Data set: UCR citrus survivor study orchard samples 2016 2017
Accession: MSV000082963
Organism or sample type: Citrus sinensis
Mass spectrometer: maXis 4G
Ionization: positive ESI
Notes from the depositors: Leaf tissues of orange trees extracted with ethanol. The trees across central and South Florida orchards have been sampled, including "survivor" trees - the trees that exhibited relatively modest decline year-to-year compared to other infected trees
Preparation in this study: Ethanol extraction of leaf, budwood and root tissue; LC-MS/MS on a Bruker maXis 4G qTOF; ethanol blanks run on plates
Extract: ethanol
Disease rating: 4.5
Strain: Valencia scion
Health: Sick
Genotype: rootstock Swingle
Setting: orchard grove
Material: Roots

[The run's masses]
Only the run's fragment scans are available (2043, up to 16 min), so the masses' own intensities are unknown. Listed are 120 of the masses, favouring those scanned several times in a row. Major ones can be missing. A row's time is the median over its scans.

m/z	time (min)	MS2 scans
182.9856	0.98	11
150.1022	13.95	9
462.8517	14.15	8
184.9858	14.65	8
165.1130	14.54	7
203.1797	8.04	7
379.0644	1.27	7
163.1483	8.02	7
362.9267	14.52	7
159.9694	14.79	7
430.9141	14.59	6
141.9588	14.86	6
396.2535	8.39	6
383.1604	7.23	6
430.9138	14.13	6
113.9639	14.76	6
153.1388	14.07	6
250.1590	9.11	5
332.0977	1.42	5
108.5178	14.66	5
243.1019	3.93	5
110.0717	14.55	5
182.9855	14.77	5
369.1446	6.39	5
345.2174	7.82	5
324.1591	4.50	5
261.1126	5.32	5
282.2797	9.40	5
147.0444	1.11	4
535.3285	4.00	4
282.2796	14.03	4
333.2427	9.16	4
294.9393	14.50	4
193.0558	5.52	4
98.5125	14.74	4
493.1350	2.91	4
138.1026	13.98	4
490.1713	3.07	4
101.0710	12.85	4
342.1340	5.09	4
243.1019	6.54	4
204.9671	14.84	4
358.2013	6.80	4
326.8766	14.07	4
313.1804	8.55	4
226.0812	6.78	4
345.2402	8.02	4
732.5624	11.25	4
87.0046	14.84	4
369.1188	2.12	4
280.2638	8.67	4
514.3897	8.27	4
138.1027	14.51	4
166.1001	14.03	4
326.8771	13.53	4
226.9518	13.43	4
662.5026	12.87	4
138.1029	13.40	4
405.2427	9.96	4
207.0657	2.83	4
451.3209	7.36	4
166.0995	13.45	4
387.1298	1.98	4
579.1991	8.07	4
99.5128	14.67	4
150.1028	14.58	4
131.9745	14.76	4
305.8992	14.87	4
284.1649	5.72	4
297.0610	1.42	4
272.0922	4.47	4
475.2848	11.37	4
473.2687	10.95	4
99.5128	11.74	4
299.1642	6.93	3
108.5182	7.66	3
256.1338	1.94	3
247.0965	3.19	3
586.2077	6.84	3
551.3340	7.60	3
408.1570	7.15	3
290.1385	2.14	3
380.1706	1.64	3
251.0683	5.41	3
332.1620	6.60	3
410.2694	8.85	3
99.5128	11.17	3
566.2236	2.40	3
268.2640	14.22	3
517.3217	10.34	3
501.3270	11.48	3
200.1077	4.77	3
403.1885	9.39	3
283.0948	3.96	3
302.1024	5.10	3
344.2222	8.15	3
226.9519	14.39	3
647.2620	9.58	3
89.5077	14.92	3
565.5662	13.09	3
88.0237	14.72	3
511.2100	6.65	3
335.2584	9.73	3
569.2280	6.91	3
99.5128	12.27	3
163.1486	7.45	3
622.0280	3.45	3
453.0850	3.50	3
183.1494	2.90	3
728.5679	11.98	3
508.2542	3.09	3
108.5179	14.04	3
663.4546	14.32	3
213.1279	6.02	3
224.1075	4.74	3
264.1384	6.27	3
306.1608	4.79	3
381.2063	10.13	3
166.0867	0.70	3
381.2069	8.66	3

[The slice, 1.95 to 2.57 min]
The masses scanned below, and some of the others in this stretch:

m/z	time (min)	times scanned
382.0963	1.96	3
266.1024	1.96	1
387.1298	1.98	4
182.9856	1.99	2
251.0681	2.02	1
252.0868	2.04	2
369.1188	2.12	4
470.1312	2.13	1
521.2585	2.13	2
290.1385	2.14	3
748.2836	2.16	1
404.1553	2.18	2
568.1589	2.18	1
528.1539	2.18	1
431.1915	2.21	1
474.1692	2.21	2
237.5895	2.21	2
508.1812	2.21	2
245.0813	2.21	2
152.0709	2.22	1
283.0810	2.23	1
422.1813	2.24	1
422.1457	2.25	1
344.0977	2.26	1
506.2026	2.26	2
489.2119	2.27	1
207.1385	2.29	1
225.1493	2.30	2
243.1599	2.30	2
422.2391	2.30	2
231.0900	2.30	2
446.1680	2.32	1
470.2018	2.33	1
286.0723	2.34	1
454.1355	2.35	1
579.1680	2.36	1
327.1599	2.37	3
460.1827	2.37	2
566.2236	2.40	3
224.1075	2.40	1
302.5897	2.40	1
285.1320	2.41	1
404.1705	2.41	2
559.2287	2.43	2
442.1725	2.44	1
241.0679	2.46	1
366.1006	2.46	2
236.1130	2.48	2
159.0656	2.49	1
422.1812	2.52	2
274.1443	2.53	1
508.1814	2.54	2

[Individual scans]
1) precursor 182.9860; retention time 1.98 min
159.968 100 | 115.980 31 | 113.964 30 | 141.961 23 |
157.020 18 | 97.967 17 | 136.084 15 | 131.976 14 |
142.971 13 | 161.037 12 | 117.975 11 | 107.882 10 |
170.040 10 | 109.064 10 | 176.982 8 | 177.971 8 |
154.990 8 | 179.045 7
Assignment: Reads as inorganic or metal-containing ion. This scan alone may not settle the call.

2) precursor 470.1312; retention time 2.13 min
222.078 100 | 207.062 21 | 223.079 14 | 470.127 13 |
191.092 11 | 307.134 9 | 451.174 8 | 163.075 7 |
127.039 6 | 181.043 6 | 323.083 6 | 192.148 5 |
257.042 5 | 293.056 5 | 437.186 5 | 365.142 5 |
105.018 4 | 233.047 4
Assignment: Ion C20H24NO12+, likely [M+H]+ of C20H23NO12; structure open. This scan alone may not settle the call.
Assigned peaks:
- 105.018 = C3H5O4+
- 127.039 = C6H7O3+
- 163.075 = C10H11O2+
- 191.092 = C8H15O5+
- 222.078 = C11H12NO4+
- 257.042 = C14H9O5+
- 470.127 = precursor

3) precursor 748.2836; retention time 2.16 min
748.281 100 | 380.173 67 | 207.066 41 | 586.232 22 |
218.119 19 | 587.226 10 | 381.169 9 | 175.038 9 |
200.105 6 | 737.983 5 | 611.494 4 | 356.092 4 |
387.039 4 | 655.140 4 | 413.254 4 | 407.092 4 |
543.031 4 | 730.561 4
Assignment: Tentative formulas, best first: C36H46NO16+ 0.12. Precursor loses C6H10O5 to 586.232.

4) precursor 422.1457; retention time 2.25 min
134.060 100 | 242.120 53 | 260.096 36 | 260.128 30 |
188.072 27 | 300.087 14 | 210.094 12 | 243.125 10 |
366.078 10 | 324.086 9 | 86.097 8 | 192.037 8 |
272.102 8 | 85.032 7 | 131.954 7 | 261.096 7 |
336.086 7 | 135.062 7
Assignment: Best ion formula, uncertain: C20H24NO9+. This scan alone may not settle the call.
Assigned peaks:
- 86.097 = C5H12N+
- 134.060 = C8H8NO+
- 188.072 = C11H10NO2+
- 260.128 = C15H18NO3+ (C5H6O6 lost)
- 261.096 = C11H17O7+ (C9H7NO2 lost)
- 300.087 = C16H14NO5+ (C4H10O4 lost)
- 324.086 = C18H14NO5+
- 336.086 = C19H14NO5+

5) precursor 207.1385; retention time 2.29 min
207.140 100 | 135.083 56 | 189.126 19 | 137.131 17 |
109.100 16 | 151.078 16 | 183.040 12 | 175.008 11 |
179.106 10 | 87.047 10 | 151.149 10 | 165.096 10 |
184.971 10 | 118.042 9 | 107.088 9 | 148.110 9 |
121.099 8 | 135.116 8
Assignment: Low-mass fragments fit 151.149 C11H19+.

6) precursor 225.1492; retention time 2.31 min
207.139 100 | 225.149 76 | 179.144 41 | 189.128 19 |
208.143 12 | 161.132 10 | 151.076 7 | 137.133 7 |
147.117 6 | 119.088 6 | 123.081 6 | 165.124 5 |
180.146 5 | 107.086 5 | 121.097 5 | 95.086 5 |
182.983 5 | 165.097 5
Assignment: The ion is C13H21O3+.
Assigned peaks:
- 95.086 = C7H11+ (C6H10O3 lost)
- 107.086 = C8H11+ (C5H10O3 lost)
- 123.081 = C8H11O+ (C5H10O2 lost)
- 137.133 = C10H17+ (C3H4O3 lost)
- 147.117 = C11H15+ (C2H6O3 lost)
- 151.076 = C9H11O2+ (C4H10O lost)
- 161.132 = C12H17+ (CH2O2 + H2O lost)
- 179.144 = C12H19O+ (CH2O2 lost)
- 189.128 = C13H17O+ (2 H2O lost)
- 207.139 = C13H19O2+ (H2O lost)
- 225.149 = precursor

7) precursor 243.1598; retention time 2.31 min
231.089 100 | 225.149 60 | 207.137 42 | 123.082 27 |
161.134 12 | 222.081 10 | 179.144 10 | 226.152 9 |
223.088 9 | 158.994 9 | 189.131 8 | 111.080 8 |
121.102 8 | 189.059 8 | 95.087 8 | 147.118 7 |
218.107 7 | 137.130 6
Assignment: Ion C13H23O4+, likely [M+H]+ of C13H22O4; structure open.
Assigned peaks:
- 95.087 = C7H11+ (C6H12O4 lost)
- 111.080 = C7H11O+ (C6H12O3 lost)
- 121.102 = C9H13+ (C4H10O4 lost)
- 123.082 = C8H11O+ (C5H12O3 lost)
- 179.144 = C12H19O+ (CH2O2 + H2O lost)
- 207.137 = C13H19O2+ (2 H2O lost)
- 225.149 = C13H21O3+ (H2O lost)

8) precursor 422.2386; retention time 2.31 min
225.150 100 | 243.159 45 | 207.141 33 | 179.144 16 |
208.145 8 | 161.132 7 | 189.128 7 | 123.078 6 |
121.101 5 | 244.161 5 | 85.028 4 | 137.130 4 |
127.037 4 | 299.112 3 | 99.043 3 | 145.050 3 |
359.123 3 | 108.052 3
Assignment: Ion C19H36NO9+, likely [M+NH4]+ of C19H32O9; structure open.
Assigned peaks:
- 85.028 = C4H5O2+
- 121.101 = C9H13+
- 161.132 = C12H17+
- 179.144 = C12H19O+
- 189.128 = C13H17O+
- 225.150 = C13H21O3+ (C6H15NO6 lost)
- 243.159 = C13H23O4+ (C6H13NO5 lost)

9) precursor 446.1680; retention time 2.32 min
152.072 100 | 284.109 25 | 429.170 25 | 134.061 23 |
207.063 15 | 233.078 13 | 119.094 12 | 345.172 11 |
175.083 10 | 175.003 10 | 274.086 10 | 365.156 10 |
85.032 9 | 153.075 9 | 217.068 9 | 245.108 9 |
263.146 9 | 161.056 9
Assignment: Ion C19H28NO11+, likely [M+H]+ of C19H27NO11; structure open. This scan alone may not settle the call.
Chance of each structure for C19H27NO11 [M+H]+:
- 0.05 Lucuminamide, NC(=O)C(OC1OC(COC2OCC(O)C(O)C2O)C(O)C(O)C1O)c1ccccc1
- 0.04 CNc1ccccc1C(=O)OC1OC(COC2OCC(O)C(O)C2O)C(O)C(O)C1O (in silico)
- 0.03 CNc1ccccc1C(=O)OC1OC(COC2OCC(O)(CO)C2O)C(O)C(O)C1O (in silico)
- 0.88 other
Assigned peaks:
- 134.061 = C8H8NO+
- 152.072 = C8H10NO2+
- 263.146 = C12H23O6+ (C7H5NO5 lost)

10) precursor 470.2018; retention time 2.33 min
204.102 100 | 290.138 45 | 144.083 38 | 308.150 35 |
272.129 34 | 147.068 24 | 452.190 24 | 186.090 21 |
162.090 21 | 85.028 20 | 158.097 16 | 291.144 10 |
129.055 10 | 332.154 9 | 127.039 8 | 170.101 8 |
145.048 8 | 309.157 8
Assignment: Ion C22H32NO10+, likely [M+H]+ of C22H31NO10; structure open.
Assigned peaks:
- 85.028 = C4H5O2+
- 127.039 = C6H7O3+
- 129.055 = C6H9O3+
- 158.097 = C11H12N+
- 162.090 = C10H12NO+
- 186.090 = C12H12NO+
- 204.102 = C12H14NO2+
- 272.129 = C16H18NO3+ (C6H14O7 lost)
- 290.138 = C16H20NO4+ (C6H12O6 lost)
- 308.150 = C16H22NO5+ (C6H10O5 lost)
- 332.154 = C11H26NO10+ (C11H6 lost)
- 452.190 = C22H30NO9+ (H2O lost)

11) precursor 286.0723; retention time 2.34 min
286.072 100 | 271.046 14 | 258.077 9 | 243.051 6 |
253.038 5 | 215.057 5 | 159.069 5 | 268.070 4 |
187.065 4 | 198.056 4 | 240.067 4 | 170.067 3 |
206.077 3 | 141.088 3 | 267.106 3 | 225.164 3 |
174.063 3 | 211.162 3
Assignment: Best ion formula, uncertain: C15H12NO5+.

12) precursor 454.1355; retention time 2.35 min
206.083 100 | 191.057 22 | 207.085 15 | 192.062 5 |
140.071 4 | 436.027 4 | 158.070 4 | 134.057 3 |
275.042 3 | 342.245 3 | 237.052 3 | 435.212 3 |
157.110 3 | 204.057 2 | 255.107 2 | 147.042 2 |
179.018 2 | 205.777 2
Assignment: Ion C20H24NO11+, likely [M+H]+ of C20H23NO11; structure open.

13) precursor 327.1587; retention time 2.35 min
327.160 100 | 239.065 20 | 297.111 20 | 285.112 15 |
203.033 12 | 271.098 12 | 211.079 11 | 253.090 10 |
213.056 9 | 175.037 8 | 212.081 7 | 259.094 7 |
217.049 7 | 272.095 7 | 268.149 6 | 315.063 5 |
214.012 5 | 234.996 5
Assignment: Ion C20H23O4+, likely [M+H]+ of C20H22O4; structure open.

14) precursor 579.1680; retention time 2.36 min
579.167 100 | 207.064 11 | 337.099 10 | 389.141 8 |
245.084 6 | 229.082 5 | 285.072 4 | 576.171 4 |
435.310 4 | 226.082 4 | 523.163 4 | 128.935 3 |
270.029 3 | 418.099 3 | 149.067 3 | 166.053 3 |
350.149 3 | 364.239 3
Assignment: Best ion formula, uncertain: C25H32NaO14+.
Assigned peaks:
- 229.082 = C12H14NaO3+
- 285.072 = C14H14NaO5+
- 337.099 = C9H21O13+
- 579.167 = precursor

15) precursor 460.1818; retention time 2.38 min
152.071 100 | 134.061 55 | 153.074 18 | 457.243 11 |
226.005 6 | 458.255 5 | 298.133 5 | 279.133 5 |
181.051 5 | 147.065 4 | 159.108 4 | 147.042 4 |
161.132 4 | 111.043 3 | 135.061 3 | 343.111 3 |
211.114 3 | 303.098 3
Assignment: Ion C20H30NO11+, likely [M+H]+ of C20H29NO11; structure open.
Assigned peaks:
- 134.061 = C8H8NO+
- 147.065 = C6H11O4+
- 152.071 = C8H10NO2+
- 181.051 = C9H9O4+

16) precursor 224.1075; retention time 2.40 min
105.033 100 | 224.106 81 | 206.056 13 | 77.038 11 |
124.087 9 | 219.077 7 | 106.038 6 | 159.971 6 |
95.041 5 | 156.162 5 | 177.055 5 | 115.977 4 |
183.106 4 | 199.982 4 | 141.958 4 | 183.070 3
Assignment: The ion is C15H14NO+. This scan alone may not settle the call.
Assigned peaks:
- 77.038 = C6H5+ (C9H9NO lost)
- 105.033 = C7H5O+ (C8H9N lost)
- 224.106 = precursor

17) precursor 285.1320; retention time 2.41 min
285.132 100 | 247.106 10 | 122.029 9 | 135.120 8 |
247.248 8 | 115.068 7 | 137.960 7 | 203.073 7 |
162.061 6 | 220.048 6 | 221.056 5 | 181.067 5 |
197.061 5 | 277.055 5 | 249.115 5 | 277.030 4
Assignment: Best ion formula, uncertain: C14H21O6+. Another ion of the same compound would help confirm this.

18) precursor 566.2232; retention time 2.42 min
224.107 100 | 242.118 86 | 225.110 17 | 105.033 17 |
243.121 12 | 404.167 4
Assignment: Ion C27H36NO12+, likely [M+H]+ of C27H35NO12; structure open.
Assigned peaks:
- 105.033 = C7H5O+
- 224.107 = C15H14NO+
- 242.118 = C15H16NO2+

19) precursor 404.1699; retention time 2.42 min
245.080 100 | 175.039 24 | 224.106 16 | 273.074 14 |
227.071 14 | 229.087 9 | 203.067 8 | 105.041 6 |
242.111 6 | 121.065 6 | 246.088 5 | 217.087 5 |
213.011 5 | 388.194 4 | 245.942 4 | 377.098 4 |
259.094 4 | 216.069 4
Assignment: Ion C21H26NO7+, likely [M+H]+ of C21H25NO7; structure open.
Chance of each structure for C21H22O7 [M+NH4]+:
- 0.07 Samidin, CC(=O)OC1c2c(ccc3ccc(=O)oc23)OC(C)(C)C1OC(=O)C=C(C)C
- 0.07 CC(=O)OC1C(OC(=O)C=C(C)C)c2cc3ccc(=O)oc3cc2OC1(C)C
- 0.06 CC=C(C)C(=O)OC1c2cc3ccc(=O)oc3cc2OC(C)(C)C1OC(C)=O
- 0.06 CC=C(C)C(=O)OC1C(OC(C)=O)c2c(ccc3ccc(=O)oc23)OC1(C)C
- 0.06 CC=C(C)C(=O)OC1c2c(ccc3ccc(=O)oc23)OC(C)(C)C1OC(C)=O
- 0.68 other
Assigned peaks:
- 121.065 = C8H9O+
- 175.039 = C10H7O3+
- 217.087 = C13H13O3+ (C8H13NO4 lost)
- 224.106 = C15H14NO+ (C6H12O6 lost)
- 227.071 = C14H11O3+ (C7H15NO4 lost)
- 229.087 = C14H13O3+ (C7H13NO4 lost)
- 245.080 = C14H13O4+ (C7H13NO3 lost)
- 273.074 = C15H13O5+ (C6H13NO2 lost)

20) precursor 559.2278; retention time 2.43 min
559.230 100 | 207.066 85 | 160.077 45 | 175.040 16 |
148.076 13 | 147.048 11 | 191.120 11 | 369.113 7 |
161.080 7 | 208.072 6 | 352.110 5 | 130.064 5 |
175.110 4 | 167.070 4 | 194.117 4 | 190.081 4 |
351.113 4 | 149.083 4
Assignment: Ion C28H35N2O10+, likely [M+H]+ of C28H34N2O10; structure open.
Chance of each structure for C28H34N2O10 [M+H]+:
- 0.16 CNCCc1c[nH]c2ccc(OC3OC(COC(=O)C=Cc4cc(OC)c(O)c(OC)c4)C(O)C(O)C3O)cc12 (in silico)
- 0.84 other
Assigned peaks:
- 130.064 = C9H8N+
- 148.076 = C9H10NO+
- 167.070 = C9H11O3+
- 175.040 = C10H7O3+
- 175.110 = C12H15O+
- 194.117 = C11H16NO2+
- 207.066 = C11H11O4+
- 559.230 = precursor

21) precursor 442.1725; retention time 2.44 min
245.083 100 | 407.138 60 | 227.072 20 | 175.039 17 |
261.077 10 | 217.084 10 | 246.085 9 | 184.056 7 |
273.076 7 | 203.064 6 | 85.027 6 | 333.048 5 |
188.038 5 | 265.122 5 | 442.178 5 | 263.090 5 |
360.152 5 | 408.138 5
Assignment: The ion is C20H28NO10+.
Assigned peaks:
- 85.027 = C4H5O2+
- 175.039 = C10H7O3+
- 188.038 = C3H10NO8+
- 217.084 = C13H13O3+
- 261.077 = C14H13O5+ (C6H15NO5 lost)
- 263.090 = C14H15O5+ (C6H13NO5 lost)
- 265.122 = C18H17O2+

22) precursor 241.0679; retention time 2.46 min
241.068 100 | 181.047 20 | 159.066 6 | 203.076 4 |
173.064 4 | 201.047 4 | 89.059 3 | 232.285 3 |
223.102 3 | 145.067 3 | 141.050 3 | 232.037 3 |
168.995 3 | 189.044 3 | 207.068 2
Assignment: Ion C9H14NaO6+, likely [M+Na]+ of C9H14O6; structure open.

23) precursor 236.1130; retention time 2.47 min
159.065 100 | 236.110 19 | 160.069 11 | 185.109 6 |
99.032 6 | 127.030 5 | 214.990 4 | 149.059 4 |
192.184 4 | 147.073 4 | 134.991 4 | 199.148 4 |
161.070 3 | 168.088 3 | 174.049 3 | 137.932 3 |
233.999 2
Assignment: Comes out with scan 22, and the two masses fit one molecule, C9H14O6, as [M+Na]+ there and [M+NH4]+ here. Tentatively triacetin, CC(=O)OCC(COC(C)=O)OC(C)=O or a related isomer (C9H14O6, [M+NH4]+). This scan alone may not settle the call.
Chance of each structure for C9H14O6 [M+NH4]+:
- 0.48 triacetin, CC(=O)OCC(COC(C)=O)OC(C)=O
- 0.05 1,1-diacetyloxypropan-2-yl acetate, CC(=O)OC(C)C(OC(C)=O)OC(C)=O
- 0.03 [2-acetyloxy-2-(2-oxopropoxy)ethyl] acetate, CC(=O)COC(COC(C)=O)OC(C)=O
- 0.44 other
Assigned peaks:
- 159.065 = C7H11O4+ (C2H7NO2 lost)
- 236.110 = precursor

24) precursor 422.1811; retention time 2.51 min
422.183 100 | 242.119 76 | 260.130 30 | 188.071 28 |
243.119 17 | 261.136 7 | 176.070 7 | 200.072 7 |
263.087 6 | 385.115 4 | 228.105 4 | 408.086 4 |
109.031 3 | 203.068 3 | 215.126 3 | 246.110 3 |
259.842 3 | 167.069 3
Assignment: Ion C21H28NO8+, likely [M+H]+ of C21H27NO8; structure open. Class: Quinolines and derivatives.
Assigned peaks:
- 176.070 = C10H10NO2+
- 188.071 = C11H10NO2+
- 200.072 = C12H10NO2+
- 228.105 = C7H18NO7+ (C14H10O lost)
- 242.119 = C15H16NO2+ (C6H12O6 lost)
- 260.130 = C15H18NO3+ (C6H10O5 lost)
- 422.183 = precursor

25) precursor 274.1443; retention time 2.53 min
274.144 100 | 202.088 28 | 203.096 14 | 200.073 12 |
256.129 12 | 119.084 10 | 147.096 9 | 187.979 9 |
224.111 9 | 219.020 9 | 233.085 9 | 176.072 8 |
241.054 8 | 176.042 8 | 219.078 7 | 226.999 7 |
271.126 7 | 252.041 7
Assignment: Best ion formula, uncertain: C16H20NO3+.

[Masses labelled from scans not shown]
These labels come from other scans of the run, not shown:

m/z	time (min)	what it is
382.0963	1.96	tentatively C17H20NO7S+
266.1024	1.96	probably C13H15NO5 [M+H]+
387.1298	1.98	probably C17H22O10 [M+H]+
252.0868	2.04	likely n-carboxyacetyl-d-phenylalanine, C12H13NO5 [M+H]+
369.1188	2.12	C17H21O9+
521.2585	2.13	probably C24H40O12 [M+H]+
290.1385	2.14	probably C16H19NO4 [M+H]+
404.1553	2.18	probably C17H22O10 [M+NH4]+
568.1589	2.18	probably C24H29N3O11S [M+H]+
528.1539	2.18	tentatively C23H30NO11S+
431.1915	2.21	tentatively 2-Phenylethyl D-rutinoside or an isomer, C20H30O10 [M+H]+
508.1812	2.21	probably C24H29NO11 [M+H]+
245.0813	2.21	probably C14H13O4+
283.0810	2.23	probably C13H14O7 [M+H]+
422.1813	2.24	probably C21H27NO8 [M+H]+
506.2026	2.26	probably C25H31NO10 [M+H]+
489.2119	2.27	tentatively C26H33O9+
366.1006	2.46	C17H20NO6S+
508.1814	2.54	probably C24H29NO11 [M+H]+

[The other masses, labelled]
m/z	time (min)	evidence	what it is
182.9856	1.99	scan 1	probably an inorganic or metal-containing ion
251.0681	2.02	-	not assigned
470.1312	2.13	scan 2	probably C20H23NO12 [M+H]+
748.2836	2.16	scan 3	not assigned
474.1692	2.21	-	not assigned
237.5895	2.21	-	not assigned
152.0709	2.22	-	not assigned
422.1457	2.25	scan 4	tentatively C20H24NO9+
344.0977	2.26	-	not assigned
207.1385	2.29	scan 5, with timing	probably [M+H-2H2O]+ of the molecule that gives 243.1599 (C13H22O4)
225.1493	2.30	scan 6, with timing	probably [M+H-H2O]+ of the molecule that gives 243.1599 (C13H22O4)
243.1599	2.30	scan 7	probably C13H22O4 [M+H]+
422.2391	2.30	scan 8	probably C19H32O9 [M+NH4]+
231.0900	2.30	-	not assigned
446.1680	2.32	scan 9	probably C19H27NO11 [M+H]+
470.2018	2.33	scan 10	probably C22H31NO10 [M+H]+
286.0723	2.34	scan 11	tentatively C15H12NO5+
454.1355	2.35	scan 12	probably C20H23NO11 [M+H]+
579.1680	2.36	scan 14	tentatively C25H32NaO14+
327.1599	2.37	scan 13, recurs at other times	probably C20H22O4 [M+H]+ (perhaps background, or a peak's tail)
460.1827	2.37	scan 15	probably C20H29NO11 [M+H]+
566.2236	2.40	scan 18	probably C27H35NO12 [M+H]+
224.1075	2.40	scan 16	probably C15H14NO+
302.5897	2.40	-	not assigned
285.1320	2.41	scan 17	tentatively C14H21O6+
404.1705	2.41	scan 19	probably C21H25NO7 [M+H]+
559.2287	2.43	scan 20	probably C28H34N2O10 [M+H]+
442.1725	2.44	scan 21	C20H28NO10+
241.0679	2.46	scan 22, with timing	probably [M+Na]+ of the molecule that gives 236.1130 (tentatively triacetin or an isomer)
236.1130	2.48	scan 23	tentatively triacetin or an isomer, C9H14O6 [M+NH4]+
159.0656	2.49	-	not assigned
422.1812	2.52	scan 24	probably C21H27NO8 [M+H]+
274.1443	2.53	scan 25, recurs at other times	tentatively C16H20NO3+ (perhaps background, or a peak's tail)

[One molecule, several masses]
- At 2.30 min, 3 masses probably come from one molecule, C13H22O4: 243.1599 [M+H]+, 225.1493 [M+H-H2O]+ and 207.1385 [M+H-2H2O]+.
- At 2.48 min, 2 masses probably come from one molecule, tentatively triacetin or an isomer (C9H14O6): 236.1130 [M+NH4]+ and 241.0679 [M+Na]+.